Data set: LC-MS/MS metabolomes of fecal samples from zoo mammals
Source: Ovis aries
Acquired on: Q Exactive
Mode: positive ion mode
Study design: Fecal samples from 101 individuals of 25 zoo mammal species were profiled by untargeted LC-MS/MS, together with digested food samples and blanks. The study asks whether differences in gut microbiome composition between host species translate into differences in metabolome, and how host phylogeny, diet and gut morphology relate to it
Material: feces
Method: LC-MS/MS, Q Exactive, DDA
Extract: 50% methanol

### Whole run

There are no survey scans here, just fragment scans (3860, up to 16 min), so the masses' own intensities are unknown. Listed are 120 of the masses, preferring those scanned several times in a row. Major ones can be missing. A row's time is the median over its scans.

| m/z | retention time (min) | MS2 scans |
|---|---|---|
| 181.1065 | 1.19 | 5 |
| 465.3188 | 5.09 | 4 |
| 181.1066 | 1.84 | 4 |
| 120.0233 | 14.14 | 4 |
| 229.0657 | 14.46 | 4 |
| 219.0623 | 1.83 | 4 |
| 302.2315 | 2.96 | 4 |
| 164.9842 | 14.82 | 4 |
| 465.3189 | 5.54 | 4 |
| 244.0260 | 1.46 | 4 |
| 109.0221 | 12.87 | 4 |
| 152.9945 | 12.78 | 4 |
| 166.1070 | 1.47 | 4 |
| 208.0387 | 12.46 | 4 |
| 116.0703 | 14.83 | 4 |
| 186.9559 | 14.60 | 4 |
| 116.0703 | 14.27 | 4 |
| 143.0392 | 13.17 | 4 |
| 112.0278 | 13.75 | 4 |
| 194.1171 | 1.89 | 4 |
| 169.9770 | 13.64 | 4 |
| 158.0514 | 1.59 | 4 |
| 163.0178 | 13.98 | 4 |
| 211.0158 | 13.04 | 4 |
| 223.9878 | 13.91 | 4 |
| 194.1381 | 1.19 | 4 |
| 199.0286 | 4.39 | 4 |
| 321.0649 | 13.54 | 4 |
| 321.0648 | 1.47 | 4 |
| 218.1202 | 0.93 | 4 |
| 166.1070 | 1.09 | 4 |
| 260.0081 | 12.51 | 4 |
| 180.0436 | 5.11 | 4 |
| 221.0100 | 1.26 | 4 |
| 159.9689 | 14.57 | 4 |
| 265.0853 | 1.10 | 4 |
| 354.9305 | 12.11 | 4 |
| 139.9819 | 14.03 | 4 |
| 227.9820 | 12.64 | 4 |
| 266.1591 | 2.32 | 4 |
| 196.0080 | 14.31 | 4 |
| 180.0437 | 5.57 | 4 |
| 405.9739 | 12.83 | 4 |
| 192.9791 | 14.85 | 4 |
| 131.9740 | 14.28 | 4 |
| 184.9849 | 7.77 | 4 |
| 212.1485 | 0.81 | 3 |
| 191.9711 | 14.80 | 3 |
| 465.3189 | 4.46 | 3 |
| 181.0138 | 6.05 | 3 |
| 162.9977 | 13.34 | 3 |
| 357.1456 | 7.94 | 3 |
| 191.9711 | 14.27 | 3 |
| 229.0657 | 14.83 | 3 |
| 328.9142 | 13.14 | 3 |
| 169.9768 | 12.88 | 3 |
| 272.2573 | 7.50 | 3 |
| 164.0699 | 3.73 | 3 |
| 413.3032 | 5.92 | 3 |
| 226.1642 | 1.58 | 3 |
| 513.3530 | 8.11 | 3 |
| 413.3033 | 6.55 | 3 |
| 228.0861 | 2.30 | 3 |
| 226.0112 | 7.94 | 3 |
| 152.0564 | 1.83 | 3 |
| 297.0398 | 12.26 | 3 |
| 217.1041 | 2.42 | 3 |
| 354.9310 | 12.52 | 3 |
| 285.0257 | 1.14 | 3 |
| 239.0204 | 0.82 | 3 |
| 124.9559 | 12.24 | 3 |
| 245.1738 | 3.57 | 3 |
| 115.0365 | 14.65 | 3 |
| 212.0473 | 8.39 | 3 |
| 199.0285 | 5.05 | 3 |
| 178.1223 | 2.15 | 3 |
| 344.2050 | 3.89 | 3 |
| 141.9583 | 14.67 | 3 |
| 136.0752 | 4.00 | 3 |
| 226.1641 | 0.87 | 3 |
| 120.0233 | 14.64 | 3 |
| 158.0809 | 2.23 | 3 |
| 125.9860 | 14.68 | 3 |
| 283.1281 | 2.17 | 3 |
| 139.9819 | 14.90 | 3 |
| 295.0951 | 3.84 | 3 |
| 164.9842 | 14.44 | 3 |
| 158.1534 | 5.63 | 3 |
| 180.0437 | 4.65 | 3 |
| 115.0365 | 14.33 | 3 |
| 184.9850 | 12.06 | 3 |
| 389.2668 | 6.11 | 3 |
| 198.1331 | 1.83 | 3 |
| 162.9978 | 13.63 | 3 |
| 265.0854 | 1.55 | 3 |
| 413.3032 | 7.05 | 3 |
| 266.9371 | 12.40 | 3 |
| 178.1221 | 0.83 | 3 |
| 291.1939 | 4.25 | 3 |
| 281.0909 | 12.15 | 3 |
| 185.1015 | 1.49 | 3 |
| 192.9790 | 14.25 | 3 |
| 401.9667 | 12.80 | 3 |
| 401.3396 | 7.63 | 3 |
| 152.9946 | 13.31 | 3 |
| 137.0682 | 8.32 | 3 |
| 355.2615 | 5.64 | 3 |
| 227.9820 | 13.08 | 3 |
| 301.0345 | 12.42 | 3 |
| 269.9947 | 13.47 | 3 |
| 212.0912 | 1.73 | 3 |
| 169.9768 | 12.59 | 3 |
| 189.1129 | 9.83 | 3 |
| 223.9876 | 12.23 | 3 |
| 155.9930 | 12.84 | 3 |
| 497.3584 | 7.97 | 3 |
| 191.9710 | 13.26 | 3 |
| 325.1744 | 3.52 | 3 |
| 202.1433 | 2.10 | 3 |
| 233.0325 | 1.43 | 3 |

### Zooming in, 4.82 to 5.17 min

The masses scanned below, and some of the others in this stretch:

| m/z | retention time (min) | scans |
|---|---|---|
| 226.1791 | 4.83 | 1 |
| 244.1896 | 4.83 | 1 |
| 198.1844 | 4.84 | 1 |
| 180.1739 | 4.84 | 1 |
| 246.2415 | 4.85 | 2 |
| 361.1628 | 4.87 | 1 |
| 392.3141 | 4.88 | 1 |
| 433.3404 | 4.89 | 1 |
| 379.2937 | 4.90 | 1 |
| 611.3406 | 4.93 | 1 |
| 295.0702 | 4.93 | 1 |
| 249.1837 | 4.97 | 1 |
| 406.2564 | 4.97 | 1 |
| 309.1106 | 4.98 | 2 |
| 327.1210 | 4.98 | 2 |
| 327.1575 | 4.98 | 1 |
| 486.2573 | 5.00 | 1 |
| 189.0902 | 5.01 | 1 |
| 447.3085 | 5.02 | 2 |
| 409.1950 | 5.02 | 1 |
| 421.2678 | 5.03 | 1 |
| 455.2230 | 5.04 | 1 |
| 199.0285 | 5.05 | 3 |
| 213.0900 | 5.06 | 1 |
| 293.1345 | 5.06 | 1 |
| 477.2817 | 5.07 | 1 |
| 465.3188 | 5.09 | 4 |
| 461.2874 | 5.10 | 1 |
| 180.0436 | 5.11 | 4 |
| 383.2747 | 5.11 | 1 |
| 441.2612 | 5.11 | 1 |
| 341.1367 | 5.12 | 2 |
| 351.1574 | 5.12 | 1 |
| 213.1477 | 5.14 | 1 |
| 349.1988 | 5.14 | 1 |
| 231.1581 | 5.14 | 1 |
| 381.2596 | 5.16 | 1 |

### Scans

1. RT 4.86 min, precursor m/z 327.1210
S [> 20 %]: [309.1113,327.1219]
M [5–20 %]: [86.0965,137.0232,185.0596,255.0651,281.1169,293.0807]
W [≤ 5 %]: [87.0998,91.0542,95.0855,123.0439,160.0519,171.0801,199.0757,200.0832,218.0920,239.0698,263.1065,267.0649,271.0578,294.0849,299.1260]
Level 4: C19H19O5+.
Assigned peaks: 91.0542 C7H7+; 95.0855 C7H11+; 123.0439 C7H7O2+; 137.0232 C7H5O3+; 171.0801 C12H11O+; 185.0596 C12H9O2+; 199.0757 C13H11O2+; 200.0832 C13H12O2+•; 239.0698 C15H11O3+; 255.0651 C15H11O4+; 263.1065 C18H15O2+; 267.0649 C16H11O4+; 281.1169 C18H17O3+; 293.0807 C18H13O4+; 309.1113 C19H17O4+; 327.1219 C19H19O5+ (precursor)

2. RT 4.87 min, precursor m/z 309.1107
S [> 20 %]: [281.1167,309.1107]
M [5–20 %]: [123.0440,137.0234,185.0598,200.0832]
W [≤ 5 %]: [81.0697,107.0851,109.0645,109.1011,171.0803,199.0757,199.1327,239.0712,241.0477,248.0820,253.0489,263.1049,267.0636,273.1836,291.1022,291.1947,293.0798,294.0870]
Composition C19H17O4+; not identified further.
Assigned peaks: 81.0697 C6H9+; 107.0851 C8H11+; 109.0645 C7H9O+; 123.0440 C7H7O2+; 137.0234 C7H5O3+; 171.0803 C12H11O+; 185.0598 C12H9O2+; 199.0757 C13H11O2+; 200.0832 C13H12O2+•; 253.0489 C15H9O4+; 281.1167 C18H17O3+; 291.1022 C19H15O3+; 293.0798 C18H13O4+; 309.1107 C19H17O4+ (precursor)

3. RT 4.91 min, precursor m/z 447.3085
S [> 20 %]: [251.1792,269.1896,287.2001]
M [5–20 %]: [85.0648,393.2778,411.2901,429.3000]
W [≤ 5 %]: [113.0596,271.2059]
Likely formula C27H42O5 ([M+H]+, ion C27H43O5+).
Assigned peaks: 85.0648 C5H9O+; 113.0596 C6H9O2+; 269.1896 C19H25O+; 271.2059 C19H27O+; 287.2001 C19H27O2+; 393.2778 C27H37O2+; 411.2901 C27H39O3+; 429.3000 C27H41O4+

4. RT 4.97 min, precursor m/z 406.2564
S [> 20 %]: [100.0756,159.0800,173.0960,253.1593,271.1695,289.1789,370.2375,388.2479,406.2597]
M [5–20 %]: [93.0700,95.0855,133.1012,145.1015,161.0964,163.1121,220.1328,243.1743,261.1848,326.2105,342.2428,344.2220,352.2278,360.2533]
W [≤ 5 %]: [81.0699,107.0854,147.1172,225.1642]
Composition C23H36NO5+; not identified further.
Assigned peaks: 81.0699 C6H9+; 93.0700 C7H9+; 95.0855 C7H11+; 100.0756 C5H10NO+; 107.0854 C8H11+; 133.1012 C10H13+; 145.1015 C11H13+; 147.1172 C11H15+; 159.0800 C11H11O+; 161.0964 C11H13O+; 163.1121 C11H15O+; 173.0960 C12H13O+; 220.1328 C13H18NO2+; 225.1642 C17H21+; 243.1743 C17H23O+; 261.1848 C17H25O2+; 271.1695 C18H23O2+; 289.1789 C18H25O3+; 326.2105 C21H28NO2+; 342.2428 C22H32NO2+; 344.2220 C21H30NO3+; 352.2278 C23H30NO2+; 360.2533 C22H34NO3+; 370.2375 C23H32NO3+; 388.2479 C23H34NO4+; 406.2597 C23H36NO5+ (precursor)

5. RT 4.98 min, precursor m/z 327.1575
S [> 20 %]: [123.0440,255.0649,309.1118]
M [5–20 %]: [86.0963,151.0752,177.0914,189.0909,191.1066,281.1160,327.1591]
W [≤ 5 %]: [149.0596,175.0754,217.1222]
Likely formula C20H22O4 ([M+H]+, ion C20H23O4+).
Assigned peaks: 123.0440 C7H7O2+; 149.0596 C9H9O2+; 151.0752 C9H11O2+; 175.0754 C11H11O2+; 177.0914 C11H13O2+; 189.0909 C12H13O2+; 191.1066 C12H15O2+; 217.1222 C14H17O2+; 255.0649 C15H11O4+; 327.1591 C20H23O4+ (precursor)
Chance of each structure for C20H22O4 [M+H]+: Cyclomillinol, CC1Oc2cc3c(cc2C1(C)C)CC(c1ccc(O)cc1O)CO3 0.08; GBJ, CC1(C)CCc2c(ccc3c2OCC(c2ccc(O)cc2O)C3)O1 0.05; C=C(C)C(C)c1cc2c(cc1O)OCC(c1ccc(O)cc1O)C2 0.03; not listed 0.84

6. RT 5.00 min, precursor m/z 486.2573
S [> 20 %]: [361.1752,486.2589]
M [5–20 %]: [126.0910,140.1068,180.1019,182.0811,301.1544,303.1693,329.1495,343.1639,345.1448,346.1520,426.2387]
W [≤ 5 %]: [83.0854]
Likely formula C26H35N3O6 ([M+H]+, ion C26H36N3O6+).
Assigned peaks: 83.0854 C6H11+; 126.0910 C7H12NO+; 140.1068 C8H14NO+; 180.1019 C10H14NO2+; 182.0811 C9H12NO3+; 301.1544 C17H21N2O3+; 303.1693 C17H23N2O3+; 329.1495 C18H21N2O4+; 343.1639 C19H23N2O4+; 345.1448 C18H21N2O5+; 346.1520 C18H22N2O5+•; 361.1752 C19H25N2O5+; 426.2387 C24H32N3O4+; 486.2589 C26H36N3O6+ (precursor)

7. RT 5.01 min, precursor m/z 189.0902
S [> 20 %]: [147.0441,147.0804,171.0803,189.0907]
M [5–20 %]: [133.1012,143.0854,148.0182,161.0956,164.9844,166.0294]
Composition C12H13O2+; not identified further.
Assigned peaks: 133.1012 C10H13+; 143.0854 C11H11+; 147.0441 C9H7O2+; 147.0804 C10H11O+; 161.0956 C11H13O+; 171.0803 C12H11O+; 189.0907 C12H13O2+ (precursor)

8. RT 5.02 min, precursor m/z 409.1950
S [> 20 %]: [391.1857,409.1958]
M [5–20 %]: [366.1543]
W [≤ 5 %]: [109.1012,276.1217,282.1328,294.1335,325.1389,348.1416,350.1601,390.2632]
Ion formula probably C20H29N2O7+.
Assigned peaks: 109.1012 C8H13+; 282.1328 C14H20NO5+; 294.1335 C15H20NO5+; 325.1389 C15H21N2O6+; 350.1601 C18H24NO6+; 366.1543 C18H24NO7+; 391.1857 C20H27N2O6+; 409.1958 C20H29N2O7+ (precursor)

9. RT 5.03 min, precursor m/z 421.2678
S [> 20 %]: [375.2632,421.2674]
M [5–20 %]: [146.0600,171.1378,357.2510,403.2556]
C23H37N2O5+ fits the precursor's mass; [M+H]+ of C23H36N2O5. Structure not assigned.
Assigned peaks: 146.0600 C9H8NO+; 171.1378 C10H19O2+; 375.2632 C22H35N2O3+; 421.2674 C23H37N2O5+ (precursor)

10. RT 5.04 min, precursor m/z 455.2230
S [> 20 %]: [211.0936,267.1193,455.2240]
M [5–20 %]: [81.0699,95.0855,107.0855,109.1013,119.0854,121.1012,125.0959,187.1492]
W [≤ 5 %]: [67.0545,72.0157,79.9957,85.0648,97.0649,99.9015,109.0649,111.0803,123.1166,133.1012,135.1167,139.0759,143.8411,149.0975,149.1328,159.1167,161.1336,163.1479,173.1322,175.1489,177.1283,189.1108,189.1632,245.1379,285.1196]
Ion formula probably C21H36NaO9+. A better scan would help confirm this.
Assigned peaks: 67.0545 C5H7+; 81.0699 C6H9+; 85.0648 C5H9O+; 95.0855 C7H11+; 97.0649 C6H9O+; 107.0855 C8H11+; 109.0649 C7H9O+; 109.1013 C8H13+; 111.0803 C7H11O+; 119.0854 C9H11+; 121.1012 C9H13+; 123.1166 C9H15+; 125.0959 C8H13O+; 133.1012 C10H13+; 135.1167 C10H15+; 139.0759 C8H11O2+; 149.1328 C11H17+; 159.1167 C12H15+; 163.1479 C12H19+; 173.1322 C13H17+; 175.1489 C13H19+; 189.1632 C14H21+; 211.0936 C9H16NaO4+; 245.1379 C12H21O5+; 267.1193 C12H20NaO5+; 455.2240 C21H36NaO9+ (precursor)

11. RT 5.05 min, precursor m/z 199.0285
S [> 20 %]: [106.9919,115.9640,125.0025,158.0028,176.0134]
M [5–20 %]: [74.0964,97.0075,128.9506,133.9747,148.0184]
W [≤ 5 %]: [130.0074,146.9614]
Reads as inorganic or metal-containing ion. A better scan would help confirm this.

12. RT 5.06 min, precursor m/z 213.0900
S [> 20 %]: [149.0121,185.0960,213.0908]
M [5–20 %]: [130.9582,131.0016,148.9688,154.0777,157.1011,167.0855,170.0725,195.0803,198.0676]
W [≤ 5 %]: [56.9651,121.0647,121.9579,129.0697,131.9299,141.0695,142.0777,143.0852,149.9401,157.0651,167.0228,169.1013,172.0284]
Ion formula probably C14H13O2+.
Assigned peaks: 121.0647 C8H9O+; 129.0697 C10H9+; 141.0695 C11H9+; 143.0852 C11H11+; 154.0777 C12H10+•; 157.0651 C11H9O+; 157.1011 C12H13+; 167.0855 C13H11+; 169.1013 C13H13+; 170.0725 C12H10O+•; 185.0960 C13H13O+; 195.0803 C14H11O+; 198.0676 C13H10O2+•; 213.0908 C14H13O2+ (precursor)

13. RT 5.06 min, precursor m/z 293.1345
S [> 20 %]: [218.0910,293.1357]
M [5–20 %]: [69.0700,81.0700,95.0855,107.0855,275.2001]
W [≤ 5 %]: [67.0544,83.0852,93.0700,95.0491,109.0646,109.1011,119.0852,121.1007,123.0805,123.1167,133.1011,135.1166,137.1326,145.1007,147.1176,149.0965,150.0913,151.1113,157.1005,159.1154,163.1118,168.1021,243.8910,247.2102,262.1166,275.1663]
Ion formula probably C14H22NaO5+.
Assigned peaks: 67.0544 C5H7+; 69.0700 C5H9+; 81.0700 C6H9+; 83.0852 C6H11+; 93.0700 C7H9+; 95.0491 C6H7O+; 95.0855 C7H11+; 107.0855 C8H11+; 109.0646 C7H9O+; 109.1011 C8H13+; 119.0852 C9H11+; 121.1007 C9H13+; 123.0805 C8H11O+; 123.1167 C9H15+; 133.1011 C10H13+; 135.1166 C10H15+; 137.1326 C10H17+; 145.1007 C11H13+; 147.1176 C11H15+; 149.0965 C10H13O+; 151.1113 C10H15O+; 157.1005 C12H13+; 163.1118 C11H15O+; 218.0910 C11H15NaO3+•; 262.1166 C13H19NaO4+•; 293.1357 C14H22NaO5+ (precursor)

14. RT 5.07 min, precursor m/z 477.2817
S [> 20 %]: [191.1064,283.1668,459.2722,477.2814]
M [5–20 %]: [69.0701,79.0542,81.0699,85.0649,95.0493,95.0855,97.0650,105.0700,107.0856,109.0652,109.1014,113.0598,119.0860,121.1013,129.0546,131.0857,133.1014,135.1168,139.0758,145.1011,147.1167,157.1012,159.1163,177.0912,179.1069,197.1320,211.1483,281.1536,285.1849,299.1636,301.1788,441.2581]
Neutral losses: H2O to 459.2722. By mass alone: 159.1163 C12H15+, 157.1012 C12H13+, 147.1167 C11H15+, 145.1011 C11H13+, 139.0758 C8H11O2+, 135.1168 C10H15+, 133.1014 C10H13+, 131.0857 C10H11+, 129.0546 C6H9O3+, 121.1013 C9H13+, 119.0860 C9H11+, 113.0598 C6H9O2+, 109.1014 C8H13+, 109.0652 C7H9O+, 107.0856 C8H11+, 105.0700 C8H9+, 97.0650 C6H9O+, 95.0855 C7H11+, 95.0493 C6H7O+, 85.0649 C5H9O+, 81.0699 C6H9+, 79.0542 C6H7+, 69.0701 C5H9+. Formula: undetermined. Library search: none.

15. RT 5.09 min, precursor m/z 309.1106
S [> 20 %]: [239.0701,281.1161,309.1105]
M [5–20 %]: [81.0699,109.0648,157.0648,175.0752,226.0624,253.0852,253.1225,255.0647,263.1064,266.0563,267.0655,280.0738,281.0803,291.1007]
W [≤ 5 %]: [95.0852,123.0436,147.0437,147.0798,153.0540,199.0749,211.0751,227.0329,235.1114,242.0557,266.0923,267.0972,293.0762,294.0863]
Likely formula C19H16O4 ([M+H]+, ion C19H17O4+).
Assigned peaks: 81.0699 C6H9+; 95.0852 C7H11+; 109.0648 C7H9O+; 123.0436 C7H7O2+; 147.0437 C9H7O2+; 147.0798 C10H11O+; 153.0540 C8H9O3+; 157.0648 C11H9O+; 175.0752 C11H11O2+; 199.0749 C13H11O2+; 211.0751 C14H11O2+; 226.0624 C14H10O3+•; 227.0329 C13H7O4+; 235.1114 C17H15O+; 239.0701 C15H11O3+; 253.0852 C16H13O3+; 253.1225 C17H17O2+; 255.0647 C15H11O4+; 263.1064 C18H15O2+; 266.0563 C16H10O4+•; 267.0655 C16H11O4+; 280.0738 C17H12O4+•; 281.0803 C17H13O4+; 281.1161 C18H17O3+; 291.1007 C19H15O3+; 309.1105 C19H17O4+ (precursor)
Chance of each structure for C19H16O4 [M+H]+: Moracin D, CC1(C)C=Cc2c(O)cc(-c3cc4ccc(O)cc4o3)cc2O1 0.21; Glyinflanin H, CC1(C)C=Cc2c(ccc(-c3cc4ccc(O)cc4o3)c2O)O1 0.12; Glabrocoumarone A, CC1(C)C=Cc2c(O)ccc(-c3cc4ccc(O)cc4o3)c2O1 0.10; Moracin E, CC1(C)C=Cc2c(cc(O)cc2-c2cc3ccc(O)cc3o2)O1 0.04; not listed 0.53

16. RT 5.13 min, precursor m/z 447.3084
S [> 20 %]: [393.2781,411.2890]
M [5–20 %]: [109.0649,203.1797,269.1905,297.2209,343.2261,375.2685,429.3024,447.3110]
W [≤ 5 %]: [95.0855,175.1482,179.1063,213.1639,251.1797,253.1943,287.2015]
Composition C27H43O5+; not identified further.
Assigned peaks: 95.0855 C7H11+; 109.0649 C7H9O+; 175.1482 C13H19+; 179.1063 C11H15O2+; 203.1797 C15H23+; 213.1639 C16H21+; 253.1943 C19H25+; 269.1905 C19H25O+; 287.2015 C19H27O2+; 297.2209 C21H29O+; 343.2261 C22H31O3+; 375.2685 C27H35O+; 393.2781 C27H37O2+; 411.2890 C27H39O3+; 447.3110 C27H43O5+ (precursor)

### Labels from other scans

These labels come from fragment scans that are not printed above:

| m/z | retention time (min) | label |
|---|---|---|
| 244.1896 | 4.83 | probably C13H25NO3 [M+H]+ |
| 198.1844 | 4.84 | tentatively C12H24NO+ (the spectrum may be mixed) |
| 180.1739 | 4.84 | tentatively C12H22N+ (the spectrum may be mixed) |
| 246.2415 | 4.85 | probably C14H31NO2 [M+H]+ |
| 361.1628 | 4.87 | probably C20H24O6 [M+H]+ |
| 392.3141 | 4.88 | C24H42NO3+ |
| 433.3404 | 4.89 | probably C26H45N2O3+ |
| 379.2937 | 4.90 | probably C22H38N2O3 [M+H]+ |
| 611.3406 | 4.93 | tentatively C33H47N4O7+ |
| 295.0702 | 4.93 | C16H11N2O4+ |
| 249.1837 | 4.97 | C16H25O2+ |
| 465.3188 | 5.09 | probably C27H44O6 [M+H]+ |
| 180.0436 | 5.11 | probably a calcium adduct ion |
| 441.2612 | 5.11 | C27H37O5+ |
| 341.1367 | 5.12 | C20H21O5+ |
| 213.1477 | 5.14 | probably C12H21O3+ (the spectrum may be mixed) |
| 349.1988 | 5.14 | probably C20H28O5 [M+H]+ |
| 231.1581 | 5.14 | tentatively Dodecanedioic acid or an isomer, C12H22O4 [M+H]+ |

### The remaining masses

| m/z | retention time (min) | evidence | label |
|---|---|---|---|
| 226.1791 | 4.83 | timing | probably [M+H-H2O]+ of the molecule that gives 244.1896 (C13H25NO3) |
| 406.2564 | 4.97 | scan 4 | C23H36NO5+ |
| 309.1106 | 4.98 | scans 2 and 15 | probably C19H16O4 [M+H]+ |
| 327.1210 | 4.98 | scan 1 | C19H19O5+ |
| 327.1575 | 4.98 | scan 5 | probably C20H22O4 [M+H]+ |
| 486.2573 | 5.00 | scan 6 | probably C26H35N3O6 [M+H]+ |
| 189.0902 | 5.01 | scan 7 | C12H13O2+ |
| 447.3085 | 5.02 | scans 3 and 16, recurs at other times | probably C27H42O5 [M+H]+ (perhaps background, or a peak's tail) |
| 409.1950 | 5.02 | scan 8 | tentatively C20H29N2O7+ |
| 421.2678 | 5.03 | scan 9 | probably C23H36N2O5 [M+H]+ |
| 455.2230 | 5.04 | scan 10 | tentatively C21H36NaO9+ |
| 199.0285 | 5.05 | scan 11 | probably an inorganic or metal-containing ion |
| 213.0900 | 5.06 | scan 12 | tentatively C14H13O2+ |
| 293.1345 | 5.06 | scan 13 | tentatively C14H22NaO5+ |
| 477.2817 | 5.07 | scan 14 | unlabelled |
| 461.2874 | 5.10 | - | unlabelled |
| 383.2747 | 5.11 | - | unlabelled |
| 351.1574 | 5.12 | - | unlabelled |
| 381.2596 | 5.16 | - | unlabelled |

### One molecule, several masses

- At 4.83 min, 2 masses probably come from one molecule, C13H25NO3: 244.1896 [M+H]+ and 226.1791 [M+H-H2O]+.